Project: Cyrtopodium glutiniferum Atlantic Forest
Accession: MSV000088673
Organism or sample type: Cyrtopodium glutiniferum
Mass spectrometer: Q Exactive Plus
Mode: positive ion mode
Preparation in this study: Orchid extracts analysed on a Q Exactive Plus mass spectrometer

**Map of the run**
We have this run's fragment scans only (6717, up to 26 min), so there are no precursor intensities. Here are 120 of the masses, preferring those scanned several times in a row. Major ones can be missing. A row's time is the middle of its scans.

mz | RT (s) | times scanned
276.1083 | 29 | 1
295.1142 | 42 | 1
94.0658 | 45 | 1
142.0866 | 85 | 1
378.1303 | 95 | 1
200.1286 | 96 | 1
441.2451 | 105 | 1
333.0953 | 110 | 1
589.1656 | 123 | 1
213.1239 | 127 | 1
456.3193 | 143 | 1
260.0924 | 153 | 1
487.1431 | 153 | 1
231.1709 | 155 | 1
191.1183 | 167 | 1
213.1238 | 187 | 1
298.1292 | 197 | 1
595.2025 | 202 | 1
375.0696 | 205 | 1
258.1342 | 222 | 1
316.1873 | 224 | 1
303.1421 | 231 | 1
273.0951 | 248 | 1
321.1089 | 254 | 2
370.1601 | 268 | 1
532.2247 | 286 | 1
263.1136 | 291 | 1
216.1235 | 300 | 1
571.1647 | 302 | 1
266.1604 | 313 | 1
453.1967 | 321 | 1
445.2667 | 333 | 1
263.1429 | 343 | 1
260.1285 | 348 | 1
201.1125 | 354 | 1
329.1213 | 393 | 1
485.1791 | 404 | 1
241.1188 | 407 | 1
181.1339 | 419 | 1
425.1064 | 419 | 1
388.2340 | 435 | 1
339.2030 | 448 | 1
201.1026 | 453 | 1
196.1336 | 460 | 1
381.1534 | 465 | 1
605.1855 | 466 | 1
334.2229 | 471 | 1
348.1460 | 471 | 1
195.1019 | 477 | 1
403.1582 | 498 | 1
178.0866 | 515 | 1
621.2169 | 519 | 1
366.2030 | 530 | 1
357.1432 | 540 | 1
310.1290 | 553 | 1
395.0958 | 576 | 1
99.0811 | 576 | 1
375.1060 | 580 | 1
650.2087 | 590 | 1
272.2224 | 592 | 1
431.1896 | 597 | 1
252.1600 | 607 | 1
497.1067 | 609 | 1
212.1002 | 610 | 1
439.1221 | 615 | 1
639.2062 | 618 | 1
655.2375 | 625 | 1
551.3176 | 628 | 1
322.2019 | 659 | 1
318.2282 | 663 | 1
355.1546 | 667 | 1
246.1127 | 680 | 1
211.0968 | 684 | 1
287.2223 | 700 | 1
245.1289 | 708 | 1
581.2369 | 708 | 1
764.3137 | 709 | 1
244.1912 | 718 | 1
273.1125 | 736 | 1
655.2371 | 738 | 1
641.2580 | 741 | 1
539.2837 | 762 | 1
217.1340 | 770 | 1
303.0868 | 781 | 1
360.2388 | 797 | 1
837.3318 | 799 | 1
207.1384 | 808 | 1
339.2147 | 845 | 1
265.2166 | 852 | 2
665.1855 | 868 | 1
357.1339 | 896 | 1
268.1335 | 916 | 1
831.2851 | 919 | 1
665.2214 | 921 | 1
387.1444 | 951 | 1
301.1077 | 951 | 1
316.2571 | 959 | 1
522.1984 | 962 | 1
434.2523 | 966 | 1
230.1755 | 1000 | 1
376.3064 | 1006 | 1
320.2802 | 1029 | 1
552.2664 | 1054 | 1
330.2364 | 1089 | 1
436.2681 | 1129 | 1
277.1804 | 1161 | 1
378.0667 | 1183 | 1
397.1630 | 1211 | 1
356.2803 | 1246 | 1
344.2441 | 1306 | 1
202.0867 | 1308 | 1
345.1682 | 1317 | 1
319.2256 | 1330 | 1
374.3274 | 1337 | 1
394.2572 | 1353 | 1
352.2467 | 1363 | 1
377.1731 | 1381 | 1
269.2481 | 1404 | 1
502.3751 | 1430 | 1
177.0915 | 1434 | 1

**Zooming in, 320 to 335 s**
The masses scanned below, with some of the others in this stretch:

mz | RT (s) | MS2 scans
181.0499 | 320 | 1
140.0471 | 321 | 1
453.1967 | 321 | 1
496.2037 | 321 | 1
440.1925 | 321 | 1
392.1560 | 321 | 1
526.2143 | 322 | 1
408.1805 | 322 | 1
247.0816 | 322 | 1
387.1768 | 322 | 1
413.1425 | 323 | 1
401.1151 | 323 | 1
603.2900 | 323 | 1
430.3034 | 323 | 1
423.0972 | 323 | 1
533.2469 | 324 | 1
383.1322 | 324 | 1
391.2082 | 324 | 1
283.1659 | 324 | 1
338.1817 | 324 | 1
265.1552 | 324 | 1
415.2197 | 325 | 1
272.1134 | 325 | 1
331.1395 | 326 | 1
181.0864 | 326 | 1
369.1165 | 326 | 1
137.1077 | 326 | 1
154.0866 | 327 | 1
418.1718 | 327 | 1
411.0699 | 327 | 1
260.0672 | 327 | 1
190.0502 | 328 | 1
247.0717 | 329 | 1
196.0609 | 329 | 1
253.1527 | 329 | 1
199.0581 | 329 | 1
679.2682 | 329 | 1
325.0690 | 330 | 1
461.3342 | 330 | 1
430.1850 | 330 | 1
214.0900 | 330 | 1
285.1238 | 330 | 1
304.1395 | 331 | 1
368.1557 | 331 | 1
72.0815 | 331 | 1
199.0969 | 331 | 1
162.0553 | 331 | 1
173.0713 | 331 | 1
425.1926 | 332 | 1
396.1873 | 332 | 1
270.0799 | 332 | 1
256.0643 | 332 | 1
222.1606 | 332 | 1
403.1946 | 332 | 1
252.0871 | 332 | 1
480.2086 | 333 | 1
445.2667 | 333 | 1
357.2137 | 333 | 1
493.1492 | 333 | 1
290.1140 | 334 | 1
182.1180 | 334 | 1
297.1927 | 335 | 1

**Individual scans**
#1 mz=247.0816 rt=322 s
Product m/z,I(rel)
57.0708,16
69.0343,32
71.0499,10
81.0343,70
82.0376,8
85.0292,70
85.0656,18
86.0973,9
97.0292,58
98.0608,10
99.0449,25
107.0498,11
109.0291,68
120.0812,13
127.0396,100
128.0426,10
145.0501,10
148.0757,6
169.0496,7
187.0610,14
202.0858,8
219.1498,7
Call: Level 4: C10H14O7 | [M+H]+.
Peak assignments: 57.0708 C4H9+; 69.0343 C4H5O+; 71.0499 C4H7O+; 81.0343 C5H5O+; 85.0292 C4H5O2+; 85.0656 C5H9O+; 97.0292 C5H5O2+; 99.0449 C5H7O2+; 107.0498 C7H7O+; 109.0291 C6H5O2+; 127.0396 C6H7O3+; 145.0501 C6H9O4+; 169.0496 C8H9O4+; 187.0610 C8H11O5+

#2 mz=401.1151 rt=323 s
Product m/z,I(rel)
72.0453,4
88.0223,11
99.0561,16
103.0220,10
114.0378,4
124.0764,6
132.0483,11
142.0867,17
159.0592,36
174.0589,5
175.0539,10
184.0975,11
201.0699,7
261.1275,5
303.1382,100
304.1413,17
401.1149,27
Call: Likely formula C13H25N2O8PS ([M+H]+, ion C13H26N2O8PS+). Class: Carboxylic acids and derivatives.
Ranked candidates for C13H25N2O8PS [M+H]+: S-acetylphosphopantotheine, CC(=O)SCCNC(=O)CCNC(=O)C(O)C(C)(C)COP(=O)(O)O: 0.60; other: 0.40
Peak assignments: 72.0453 C3H6NO+; 88.0223 C3H6NS+; 99.0561 C4H7N2O+; 103.0220 C4H7OS+; 114.0378 C5H8NS+; 124.0764 C7H10NO+; 132.0483 C5H10NOS+; 142.0867 C7H12NO2+; 159.0592 C6H11N2OS+; 174.0589 C7H12NO2S+; 175.0539 C6H11N2O2S+; 184.0975 C9H14NO3+; 201.0699 C8H13N2O2S+; 303.1382 C13H23N2O4S+; 401.1149 C13H26N2O8PS+ precursor

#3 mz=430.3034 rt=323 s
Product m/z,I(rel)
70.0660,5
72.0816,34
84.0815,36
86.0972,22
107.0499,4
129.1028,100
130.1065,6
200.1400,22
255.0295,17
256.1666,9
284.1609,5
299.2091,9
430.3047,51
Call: Likely formula C20H39N5O5 ([M+H]+, ion C20H40N5O5+).
Peak assignments: 70.0660 C4H8N+; 72.0816 C4H10N+; 84.0815 C5H10N+; 86.0972 C5H12N+; 107.0499 C7H7O+; 129.1028 C6H13N2O+; 200.1400 C9H18N3O2+; 256.1666 C12H22N3O3+; 299.2091 C14H27N4O3+; 430.3047 C20H40N5O5+ precursor

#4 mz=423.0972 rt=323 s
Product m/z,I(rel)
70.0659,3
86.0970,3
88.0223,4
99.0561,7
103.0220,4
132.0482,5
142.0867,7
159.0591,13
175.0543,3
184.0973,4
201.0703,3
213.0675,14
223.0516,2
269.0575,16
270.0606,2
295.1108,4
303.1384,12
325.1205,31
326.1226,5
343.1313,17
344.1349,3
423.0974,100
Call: Elutes with scan 2, and the two masses fit one molecule, C13H25N2O8PS, as [M+H]+ there and [M+Na]+ here. Likely S-acetylphosphopantotheine, CC(=O)SCCNC(=O)CCNC(=O)C(O)C(C)(C)COP(=O)(O)O (C13H25N2O8PS, [M+Na]+).
Ranked candidates for C13H25N2O8PS [M+Na]+: S-acetylphosphopantotheine, CC(=O)SCCNC(=O)CCNC(=O)C(O)C(C)(C)COP(=O)(O)O: 0.71; other: 0.29
Peak assignments: 70.0659 C4H8N+; 86.0970 C5H12N+; 88.0223 C3H6NS+; 99.0561 C4H7N2O+; 103.0220 C4H7OS+ (*CCSC(C)=O); 132.0482 C5H10NOS+; 142.0867 C7H12NO2+; 159.0591 C6H11N2OS+; 175.0543 C6H11N2O2S+; 184.0973 C9H14NO3+; 201.0703 C8H13N2O2S+; 269.0575 C9H14N2NaO4S+; 295.1108 C12H20N2NaO3S+; 325.1205 C13H22N2NaO4S+; 343.1313 C13H24N2NaO5S+; 423.0974 C13H25N2NaO8PS+ precursor

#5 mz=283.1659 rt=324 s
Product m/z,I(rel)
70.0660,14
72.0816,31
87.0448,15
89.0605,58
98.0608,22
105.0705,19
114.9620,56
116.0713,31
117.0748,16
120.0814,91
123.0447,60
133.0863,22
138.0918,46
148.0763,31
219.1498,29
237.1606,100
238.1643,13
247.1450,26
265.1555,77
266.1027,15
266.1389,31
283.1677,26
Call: Likely formula C14H22N2O4 ([M+H]+, ion C14H23N2O4+). Class: Carboxylic acids and derivatives.
Peak assignments: 70.0660 C4H8N+; 72.0816 C4H10N+; 87.0448 C4H7O2+; 98.0608 C5H8NO+; 105.0705 C8H9+; 116.0713 C5H10NO2+; 120.0814 C8H10N+; 123.0447 C7H7O2+; 138.0918 C8H12NO+; 148.0763 C9H10NO+; 219.1498 C13H19N2O+; 237.1606 C13H21N2O2+; 247.1450 C14H19N2O2+; 265.1555 C14H21N2O3+; 283.1677 C14H23N2O4+ precursor

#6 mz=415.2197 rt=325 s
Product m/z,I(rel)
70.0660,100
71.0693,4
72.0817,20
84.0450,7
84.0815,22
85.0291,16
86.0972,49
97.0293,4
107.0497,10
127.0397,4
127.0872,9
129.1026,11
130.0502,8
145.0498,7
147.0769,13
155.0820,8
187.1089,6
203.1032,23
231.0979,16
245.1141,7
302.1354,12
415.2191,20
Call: Likely formula C18H30N4O7 ([M+H]+, ion C18H31N4O7+).
Peak assignments: 70.0660 C4H8N+; 72.0817 C4H10N+; 84.0450 C4H6NO+; 84.0815 C5H10N+; 85.0291 C4H5O2+; 86.0972 C5H12N+; 97.0293 C5H5O2+; 107.0497 C7H7O+; 127.0397 C6H7O3+; 127.0872 C6H11N2O+; 129.1026 C6H13N2O+; 130.0502 C5H8NO3+; 145.0498 C6H9O4+; 147.0769 C5H11N2O3+; 155.0820 C7H11N2O2+; 187.1089 C8H15N2O3+; 203.1032 C8H15N2O4+; 231.0979 C9H15N2O5+; 245.1141 C10H17N2O5+; 415.2191 C18H31N4O7+ precursor

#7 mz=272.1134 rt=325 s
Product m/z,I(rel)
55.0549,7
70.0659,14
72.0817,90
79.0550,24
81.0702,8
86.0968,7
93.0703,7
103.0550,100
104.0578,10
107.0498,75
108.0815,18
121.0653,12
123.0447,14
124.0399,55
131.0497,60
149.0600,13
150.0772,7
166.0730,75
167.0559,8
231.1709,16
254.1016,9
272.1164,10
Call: Tentative composition C12H18NO6+.
Peak assignments: 55.0549 C4H7+; 70.0659 C4H8N+; 72.0817 C4H10N+; 79.0550 C6H7+; 81.0702 C6H9+; 86.0968 C5H12N+; 93.0703 C7H9+; 103.0550 C8H7+; 107.0498 C7H7O+; 108.0815 C7H10N+; 121.0653 C8H9O+; 123.0447 C7H7O2+; 124.0399 C6H6NO2+; 131.0497 C9H7O+; 149.0600 C9H9O2+; 150.0772 C5H12NO4+; 167.0559 C5H11O6+; 272.1164 C12H18NO6+ precursor

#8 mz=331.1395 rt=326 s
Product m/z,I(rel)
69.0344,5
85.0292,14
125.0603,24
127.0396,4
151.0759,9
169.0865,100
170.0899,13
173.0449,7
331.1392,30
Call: Likely formula C15H22O8 ([M+H]+, ion C15H23O8+).
Peak assignments: 69.0344 C4H5O+; 85.0292 C4H5O2+; 125.0603 C7H9O2+; 127.0396 C6H7O3+; 151.0759 C9H11O2+; 169.0865 C9H13O3+; 173.0449 C7H9O5+; 331.1392 C15H23O8+ precursor

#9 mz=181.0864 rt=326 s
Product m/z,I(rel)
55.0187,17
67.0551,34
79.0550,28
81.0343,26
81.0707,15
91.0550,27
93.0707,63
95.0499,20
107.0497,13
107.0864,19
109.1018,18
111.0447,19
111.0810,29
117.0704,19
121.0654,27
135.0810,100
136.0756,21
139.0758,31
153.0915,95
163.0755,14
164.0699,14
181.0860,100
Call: The ion is C10H13O3+.
Peak assignments: 55.0187 C3H3O+; 67.0551 C5H7+; 79.0550 C6H7+; 81.0343 C5H5O+; 81.0707 C6H9+; 91.0550 C7H7+; 93.0707 C7H9+; 95.0499 C6H7O+; 107.0497 C7H7O+; 107.0864 C8H11+; 109.1018 C8H13+; 111.0447 C6H7O2+; 111.0810 C7H11O+; 117.0704 C9H9+; 121.0654 C8H9O+; 135.0810 C9H11O+; 139.0758 C8H11O2+; 153.0915 C9H13O2+; 163.0755 C10H11O2+; 181.0860 C10H13O3+ precursor

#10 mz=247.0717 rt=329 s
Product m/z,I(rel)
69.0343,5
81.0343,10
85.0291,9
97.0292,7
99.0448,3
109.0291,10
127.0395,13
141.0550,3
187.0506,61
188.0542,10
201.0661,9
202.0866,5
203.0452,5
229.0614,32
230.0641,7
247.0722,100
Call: The ion is C12H11N2O4+.
Peak assignments: 69.0343 C4H5O+; 81.0343 C5H5O+; 85.0291 C4H5O2+; 97.0292 C5H5O2+; 99.0448 C5H7O2+; 109.0291 C6H5O2+; 127.0395 C6H7O3+; 187.0506 C10H7N2O2+; 201.0661 C11H9N2O2+; 229.0614 C12H9N2O3+; 247.0722 C12H11N2O4+ precursor

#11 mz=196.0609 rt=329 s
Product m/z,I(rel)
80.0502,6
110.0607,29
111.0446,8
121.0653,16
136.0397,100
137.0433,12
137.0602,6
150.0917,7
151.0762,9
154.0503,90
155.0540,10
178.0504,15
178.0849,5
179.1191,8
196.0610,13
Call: Likely formula C9H9NO4 ([M+H]+, ion C9H10NO4+). Class: Benzene and substituted derivatives.
Ranked candidates for C9H9NO4 [M+H]+: 3-Acetamido-4-hydroxybenzoic acid, CC(=O)Nc1cc(C(=O)O)ccc1O: 0.16; 4-acetamido-3-hydroxybenzoic acid, CC(=O)Nc1ccc(C(=O)O)cc1O: 0.04; other: 0.80
Peak assignments: 80.0502 C5H6N+; 110.0607 C6H8NO+; 111.0446 C6H7O2+; 121.0653 C8H9O+; 136.0397 C7H6NO2+; 137.0602 C8H9O2+; 154.0503 C7H8NO3+; 178.0504 C9H8NO3+; 196.0610 C9H10NO4+ precursor

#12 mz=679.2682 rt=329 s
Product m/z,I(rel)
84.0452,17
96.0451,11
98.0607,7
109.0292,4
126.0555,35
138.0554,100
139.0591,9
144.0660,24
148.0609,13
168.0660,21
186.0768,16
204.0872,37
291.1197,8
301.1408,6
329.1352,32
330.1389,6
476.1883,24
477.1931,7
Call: Tentatively (NAG)(anNAM)-Ae, CC(=O)NC1C(OC2C3COC(O3)C(NC(C)=O)C2OC(C)C(=O)NC(C)C(=O)NC(CCC(=O)O)C(=O)O)OC(CO)C(O)C1O or a related isomer (C27H42N4O16, [M+H]+). Class: Carboxylic acids and derivatives.
Peak assignments: 84.0452 C4H6NO+; 96.0451 C5H6NO+; 98.0607 C5H8NO+; 109.0292 C6H5O2+; 126.0555 C6H8NO2+; 138.0554 C7H8NO2+; 144.0660 C6H10NO3+; 148.0609 C5H10NO4+; 168.0660 C8H10NO3+; 186.0768 C8H12NO4+; 204.0872 C8H14NO5+; 291.1197 C11H19N2O7+; 301.1408 C13H21N2O6+

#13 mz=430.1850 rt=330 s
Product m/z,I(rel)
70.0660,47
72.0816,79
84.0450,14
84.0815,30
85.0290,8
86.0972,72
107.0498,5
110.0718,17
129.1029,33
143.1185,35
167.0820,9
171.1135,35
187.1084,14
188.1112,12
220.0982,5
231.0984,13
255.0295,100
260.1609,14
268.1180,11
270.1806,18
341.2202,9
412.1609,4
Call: Small ions: 171.1135 C8H15N2O2+, 167.0820 C8H11N2O2+, 143.1185 C7H15N2O+, 129.1029 C6H13N2O+, 110.0718 C5H8N3+, 86.0972 C5H12N+, 85.0290 C4H5O2+, 84.0815 C5H10N+, 84.0450 C4H6NO+, 72.0816 C4H10N+, 70.0660 C4H8N+.

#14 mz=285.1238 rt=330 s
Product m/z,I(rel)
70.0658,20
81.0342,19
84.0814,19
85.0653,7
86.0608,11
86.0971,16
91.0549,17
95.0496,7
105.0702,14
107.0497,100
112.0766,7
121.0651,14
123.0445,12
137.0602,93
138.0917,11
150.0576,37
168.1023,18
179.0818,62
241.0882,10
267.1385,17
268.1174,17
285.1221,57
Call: Small ions: 138.0917 C8H12NO+, 123.0445 C7H7O2+, 121.0651 C8H9O+, 112.0766 C6H10NO+, 107.0497 C7H7O+, 105.0702 C8H9+, 95.0496 C6H7O+, 91.0549 C7H7+, 86.0971 C5H12N+, 86.0608 C4H8NO+, 85.0653 C5H9O+, 84.0814 C5H10N+, 81.0342 C5H5O+, 70.0658 C4H8N+.

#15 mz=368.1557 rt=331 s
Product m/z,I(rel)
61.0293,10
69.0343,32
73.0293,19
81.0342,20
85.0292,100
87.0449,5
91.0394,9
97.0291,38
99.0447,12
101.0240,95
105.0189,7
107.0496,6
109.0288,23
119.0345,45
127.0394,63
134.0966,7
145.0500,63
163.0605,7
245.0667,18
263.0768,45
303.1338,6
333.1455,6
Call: Likely formula C14H22O10 ([M+NH4]+, ion C14H26NO10+).
Peak assignments: 61.0293 C2H5O2+; 69.0343 C4H5O+; 73.0293 C3H5O2+; 81.0342 C5H5O+; 85.0292 C4H5O2+; 87.0449 C4H7O2+; 91.0394 C3H7O3+; 97.0291 C5H5O2+; 99.0447 C5H7O2+; 101.0240 C4H5O3+; 105.0189 C3H5O4+; 107.0496 C7H7O+; 109.0288 C6H5O2+; 119.0345 C4H7O4+; 127.0394 C6H7O3+; 145.0500 C6H9O4+; 163.0605 C6H11O5+; 263.0768 C10H15O8+

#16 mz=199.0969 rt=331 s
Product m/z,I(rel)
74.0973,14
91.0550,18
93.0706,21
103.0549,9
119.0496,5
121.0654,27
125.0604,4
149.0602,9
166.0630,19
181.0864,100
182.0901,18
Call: Likely formula C10H14O4 ([M+H]+, ion C10H15O4+). Class: Phenols.
Peak assignments: 91.0550 C7H7+; 93.0706 C7H9+; 103.0549 C8H7+; 119.0496 C8H7O+; 121.0654 C8H9O+; 125.0604 C7H9O2+; 149.0602 C9H9O2+; 166.0630 C9H10O3+•; 181.0864 C10H13O3+

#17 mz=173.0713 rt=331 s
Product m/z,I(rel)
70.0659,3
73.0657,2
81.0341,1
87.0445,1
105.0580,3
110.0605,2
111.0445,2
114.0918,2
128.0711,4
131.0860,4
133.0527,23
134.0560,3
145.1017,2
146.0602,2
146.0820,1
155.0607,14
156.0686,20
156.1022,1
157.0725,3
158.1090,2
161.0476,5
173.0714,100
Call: Likely formula C10H8N2O ([M+H]+, ion C10H9N2O+).
Ranked candidates for C10H8N2O [M+H]+: 4-quinolylaldoxime, ON=Cc1ccnc2ccccc12: 0.10; other: 0.90
Peak assignments: 81.0341 C5H5O+; 105.0580 C7H7N+•; 133.0527 C8H7NO+•; 146.0602 C9H8NO+; 155.0607 C10H7N2+; 156.0686 C10H8N2+•; 173.0714 C10H9N2O+ precursor

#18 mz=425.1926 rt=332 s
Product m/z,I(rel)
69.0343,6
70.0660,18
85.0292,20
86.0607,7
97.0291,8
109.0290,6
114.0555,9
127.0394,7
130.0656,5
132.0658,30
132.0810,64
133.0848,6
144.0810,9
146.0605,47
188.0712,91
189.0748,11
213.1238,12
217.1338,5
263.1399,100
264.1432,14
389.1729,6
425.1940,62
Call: Likely formula C20H28N2O8 ([M+H]+, ion C20H29N2O8+).
Ranked candidates for C20H28N2O8 [M+H]+: CC(CNC(Cc1c[nH]c2ccccc12)C(=O)O)OC1OC(CO)C(O)C(O)C1O (in silico): 0.08; CC(COC1OC(CO)C(O)C(O)C1O)NC(Cc1c[nH]c2ccccc12)C(=O)O (in silico): 0.05; other: 0.87
Peak assignments: 69.0343 C4H5O+; 70.0660 C4H8N+; 85.0292 C4H5O2+; 86.0607 C4H8NO+; 97.0291 C5H5O2+; 109.0290 C6H5O2+; 114.0555 C5H8NO2+; 127.0394 C6H7O3+; 130.0656 C9H8N+; 132.0658 C5H10NO3+; 132.0810 C9H10N+; 144.0810 C10H10N+; 146.0605 C9H8NO+; 188.0712 C11H10NO2+; 213.1238 C10H17N2O3+; 217.1338 C13H17N2O+; 263.1399 C14H19N2O3+; 389.1729 C20H25N2O6+; 425.1940 C20H29N2O8+ precursor

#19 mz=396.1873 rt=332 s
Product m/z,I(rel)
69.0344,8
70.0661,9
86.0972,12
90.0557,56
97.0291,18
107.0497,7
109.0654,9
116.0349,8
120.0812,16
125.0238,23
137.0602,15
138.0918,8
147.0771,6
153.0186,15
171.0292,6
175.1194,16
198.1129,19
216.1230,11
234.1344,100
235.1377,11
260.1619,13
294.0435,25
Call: Likely formula C16H29NO10 ([M+H]+, ion C16H30NO10+). Class: Fatty Acyls.
Peak assignments: 69.0344 C4H5O+; 70.0661 C4H8N+; 86.0972 C5H12N+; 90.0557 C3H8NO2+; 97.0291 C5H5O2+; 107.0497 C7H7O+; 109.0654 C7H9O+; 116.0349 C4H6NO3+; 120.0812 C8H10N+; 125.0238 C6H5O3+; 137.0602 C8H9O2+; 138.0918 C8H12NO+; 153.0186 C7H5O4+; 171.0292 C7H7O5+; 198.1129 C10H16NO3+; 234.1344 C10H20NO5+

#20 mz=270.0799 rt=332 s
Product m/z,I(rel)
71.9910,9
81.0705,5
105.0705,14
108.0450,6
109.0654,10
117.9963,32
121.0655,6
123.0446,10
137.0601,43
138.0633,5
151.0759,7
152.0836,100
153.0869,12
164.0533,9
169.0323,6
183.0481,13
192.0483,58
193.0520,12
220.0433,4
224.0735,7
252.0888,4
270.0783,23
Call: Likely formula C12H15NO4S ([M+H]+, ion C12H16NO4S+).
Peak assignments: 71.9910 C2H2NS+; 81.0705 C6H9+; 105.0705 C8H9+; 108.0450 C6H6NO+; 109.0654 C7H9O+; 117.9963 C3H4NO2S+; 121.0655 C8H9O+; 123.0446 C7H7O2+; 137.0601 C8H9O2+; 151.0759 C9H11O2+; 152.0836 C9H12O2+•; 164.0533 C9H10NS+; 169.0323 C8H9O2S+; 183.0481 C9H11O2S+; 192.0483 C10H10NOS+; 220.0433 C11H10NO2S+; 270.0783 C12H16NO4S+ precursor

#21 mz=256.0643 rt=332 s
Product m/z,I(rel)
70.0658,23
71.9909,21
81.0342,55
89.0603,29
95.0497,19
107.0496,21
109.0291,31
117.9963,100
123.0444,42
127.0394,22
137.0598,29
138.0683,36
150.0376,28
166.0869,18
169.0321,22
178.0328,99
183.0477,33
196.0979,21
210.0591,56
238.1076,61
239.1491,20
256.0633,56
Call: Losses from the precursor: CH2O2 to 210.0591. Small ions: 127.0394 C6H7O3+, 123.0444 C7H7O2+, 109.0291 C6H5O2+, 107.0496 C7H7O+, 95.0497 C6H7O+, 89.0603 C4H9O2+, 81.0342 C5H5O+, 70.0658 C4H8N+.

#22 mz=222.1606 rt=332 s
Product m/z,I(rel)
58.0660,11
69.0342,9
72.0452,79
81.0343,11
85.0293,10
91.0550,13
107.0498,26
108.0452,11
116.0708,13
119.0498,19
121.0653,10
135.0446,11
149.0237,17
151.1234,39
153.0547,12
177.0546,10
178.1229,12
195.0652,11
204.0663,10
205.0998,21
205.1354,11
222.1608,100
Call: Tentative composition C12H20N3O+.
Peak assignments: 58.0660 C3H8N+; 69.0342 C4H5O+; 72.0452 C3H6NO+; 81.0343 C5H5O+; 91.0550 C7H7+; 107.0498 C7H7O+; 108.0452 C6H6NO+; 119.0498 C8H7O+; 121.0653 C8H9O+; 151.1234 C9H15N2+; 178.1229 C11H16NO+; 205.1354 C12H17N2O+; 222.1608 C12H20N3O+ precursor

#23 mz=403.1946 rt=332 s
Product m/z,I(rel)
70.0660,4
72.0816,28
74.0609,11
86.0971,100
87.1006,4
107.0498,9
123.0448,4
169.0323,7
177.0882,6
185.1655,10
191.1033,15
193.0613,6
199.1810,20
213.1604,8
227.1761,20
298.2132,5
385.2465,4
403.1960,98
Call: Small ions: 107.0498 C7H7O+, 86.0971 C5H12N+, 74.0609 C3H8NO+, 72.0816 C4H10N+.

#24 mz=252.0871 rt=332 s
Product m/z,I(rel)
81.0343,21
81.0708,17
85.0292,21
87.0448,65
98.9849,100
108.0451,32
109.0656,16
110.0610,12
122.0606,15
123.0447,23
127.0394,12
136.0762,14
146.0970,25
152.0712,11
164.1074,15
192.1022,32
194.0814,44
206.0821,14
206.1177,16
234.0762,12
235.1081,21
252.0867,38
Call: The ion is C12H14NO5+.
Peak assignments: 81.0343 C5H5O+; 81.0708 C6H9+; 85.0292 C4H5O2+; 87.0448 C4H7O2+; 108.0451 C6H6NO+; 109.0656 C7H9O+; 110.0610 C6H8NO+; 122.0606 C7H8NO+; 123.0447 C7H7O2+; 127.0394 C6H7O3+; 136.0762 C8H10NO+; 146.0970 C10H12N+; 152.0712 C8H10NO2+; 164.1074 C10H14NO+; 194.0814 C10H12NO3+; 206.0821 C11H12NO3+; 252.0867 C12H14NO5+ precursor

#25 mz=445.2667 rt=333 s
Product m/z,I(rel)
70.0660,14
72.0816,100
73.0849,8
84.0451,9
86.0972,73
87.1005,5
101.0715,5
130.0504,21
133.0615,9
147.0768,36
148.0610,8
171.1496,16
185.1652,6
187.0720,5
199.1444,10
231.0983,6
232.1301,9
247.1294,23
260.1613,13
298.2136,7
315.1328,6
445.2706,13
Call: Tentative composition C20H37N4O7+. This spectrum alone may not be enough to confirm it.
Peak assignments: 70.0660 C4H8N+; 72.0816 C4H10N+; 84.0451 C4H6NO+; 86.0972 C5H12N+; 101.0715 C4H9N2O+; 130.0504 C5H8NO3+; 133.0615 C4H9N2O3+; 147.0768 C5H11N2O3+; 148.0610 C5H10NO4+; 171.1496 C9H19N2O+; 185.1652 C10H21N2O+; 187.0720 C7H11N2O4+; 199.1444 C10H19N2O2+; 231.0983 C9H15N2O5+; 232.1301 C9H18N3O4+; 247.1294 C10H19N2O5+; 260.1613 C11H22N3O4+; 298.2136 C15H28N3O3+; 445.2706 C20H37N4O7+ precursor

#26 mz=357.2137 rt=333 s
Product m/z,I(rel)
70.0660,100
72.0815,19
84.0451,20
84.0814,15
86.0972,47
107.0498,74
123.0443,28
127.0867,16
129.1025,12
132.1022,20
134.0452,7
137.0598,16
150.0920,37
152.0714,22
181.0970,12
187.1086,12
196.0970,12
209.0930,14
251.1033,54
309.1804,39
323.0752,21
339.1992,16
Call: Tentative composition C16H29N4O5+.
Peak assignments: 70.0660 C4H8N+; 72.0815 C4H10N+; 84.0451 C4H6NO+; 84.0814 C5H10N+; 86.0972 C5H12N+; 107.0498 C7H7O+; 123.0443 C7H7O2+; 127.0867 C6H11N2O+; 129.1025 C6H13N2O+; 132.1022 C6H14NO2+; 134.0452 C4H8NO4+; 137.0598 C8H9O2+; 150.0920 C9H12NO+; 152.0714 C8H10NO2+; 187.1086 C8H15N2O3+; 209.0930 C10H13N2O3+

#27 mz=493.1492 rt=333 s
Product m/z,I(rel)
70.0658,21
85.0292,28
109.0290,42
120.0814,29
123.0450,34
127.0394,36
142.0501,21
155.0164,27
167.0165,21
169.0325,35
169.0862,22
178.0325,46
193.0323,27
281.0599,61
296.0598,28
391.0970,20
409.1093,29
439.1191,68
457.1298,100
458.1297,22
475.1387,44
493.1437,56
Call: Losses from the precursor: 2 H2O to 457.1298, 3 H2O to 439.1191. Small ions: 127.0394 C6H7O3+, 123.0450 C7H7O2+, 120.0814 C8H10N+, 109.0290 C6H5O2+, 85.0292 C4H5O2+, 70.0658 C4H8N+.

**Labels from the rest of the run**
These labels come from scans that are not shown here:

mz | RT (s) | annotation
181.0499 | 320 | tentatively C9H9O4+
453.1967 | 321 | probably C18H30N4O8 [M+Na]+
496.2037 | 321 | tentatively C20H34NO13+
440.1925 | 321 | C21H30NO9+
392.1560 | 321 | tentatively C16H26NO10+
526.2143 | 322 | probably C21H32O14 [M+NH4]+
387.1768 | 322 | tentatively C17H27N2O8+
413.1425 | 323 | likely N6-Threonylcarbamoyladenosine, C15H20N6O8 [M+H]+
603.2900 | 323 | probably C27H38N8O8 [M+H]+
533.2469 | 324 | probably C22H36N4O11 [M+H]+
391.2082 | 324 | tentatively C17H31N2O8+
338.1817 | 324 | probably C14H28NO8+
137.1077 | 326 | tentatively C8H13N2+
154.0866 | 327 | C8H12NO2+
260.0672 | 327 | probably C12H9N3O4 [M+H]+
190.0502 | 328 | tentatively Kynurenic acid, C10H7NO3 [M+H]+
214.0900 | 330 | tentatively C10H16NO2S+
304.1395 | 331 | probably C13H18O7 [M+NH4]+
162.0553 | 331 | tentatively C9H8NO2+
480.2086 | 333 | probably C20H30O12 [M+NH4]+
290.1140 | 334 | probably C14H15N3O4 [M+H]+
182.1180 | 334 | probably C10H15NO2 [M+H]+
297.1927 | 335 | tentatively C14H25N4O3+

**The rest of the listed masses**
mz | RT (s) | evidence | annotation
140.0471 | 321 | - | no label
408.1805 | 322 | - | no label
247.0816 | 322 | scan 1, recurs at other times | probably C10H14O7 [M+H]+ (perhaps background, or a peak's tail)
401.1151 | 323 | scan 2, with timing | probably [M+H]+ of the molecule that gives 423.0972 (likely S-acetylphosphopantotheine)
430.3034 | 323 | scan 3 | probably C20H39N5O5 [M+H]+
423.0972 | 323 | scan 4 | likely S-acetylphosphopantotheine, C13H25N2O8PS [M+Na]+
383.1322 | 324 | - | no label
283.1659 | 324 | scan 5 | probably C14H22N2O4 [M+H]+
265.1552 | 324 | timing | probably [M+H-H2O]+ of the molecule that gives 283.1659 (C14H22N2O4)
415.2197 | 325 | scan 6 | probably C18H30N4O7 [M+H]+
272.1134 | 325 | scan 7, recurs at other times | tentatively C12H18NO6+ (perhaps background, or a peak's tail)
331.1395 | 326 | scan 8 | probably C15H22O8 [M+H]+
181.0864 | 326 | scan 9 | C10H13O3+
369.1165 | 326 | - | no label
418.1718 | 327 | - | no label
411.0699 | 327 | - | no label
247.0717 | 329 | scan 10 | C12H11N2O4+
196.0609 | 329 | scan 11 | probably C9H9NO4 [M+H]+
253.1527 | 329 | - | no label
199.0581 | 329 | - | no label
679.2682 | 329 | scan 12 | tentatively (NAG)(anNAM)-Ae or an isomer, C27H42N4O16 [M+H]+
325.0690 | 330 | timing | probably [M+K]+ of the molecule that gives 304.1395 (C13H18O7)
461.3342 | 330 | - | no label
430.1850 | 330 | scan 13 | no label
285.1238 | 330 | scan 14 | no label
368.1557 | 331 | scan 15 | probably C14H22O10 [M+NH4]+
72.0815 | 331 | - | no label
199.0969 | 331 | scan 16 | probably C10H14O4 [M+H]+
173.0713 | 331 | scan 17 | probably C10H8N2O [M+H]+
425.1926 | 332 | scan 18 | probably C20H28N2O8 [M+H]+
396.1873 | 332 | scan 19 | probably C16H29NO10 [M+H]+
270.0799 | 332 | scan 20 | probably C12H15NO4S [M+H]+
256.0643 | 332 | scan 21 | no label
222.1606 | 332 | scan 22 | tentatively C12H20N3O+
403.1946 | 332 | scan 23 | no label
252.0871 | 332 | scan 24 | C12H14NO5+
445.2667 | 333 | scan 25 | tentatively C20H37N4O7+
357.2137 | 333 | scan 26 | tentatively C16H29N4O5+
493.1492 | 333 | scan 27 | no label

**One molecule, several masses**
- At 323 s, 2 masses probably come from one molecule, likely S-acetylphosphopantotheine (C13H25N2O8PS): 423.0972 [M+Na]+ and 401.1151 [M+H]+.
- At 324 s, 2 masses probably come from one molecule, C14H22N2O4: 283.1659 [M+H]+ and 265.1552 [M+H-H2O]+.
- At 331 s, 2 masses probably come from one molecule, C13H18O7: 304.1395 [M+NH4]+ and 325.0690 [M+K]+.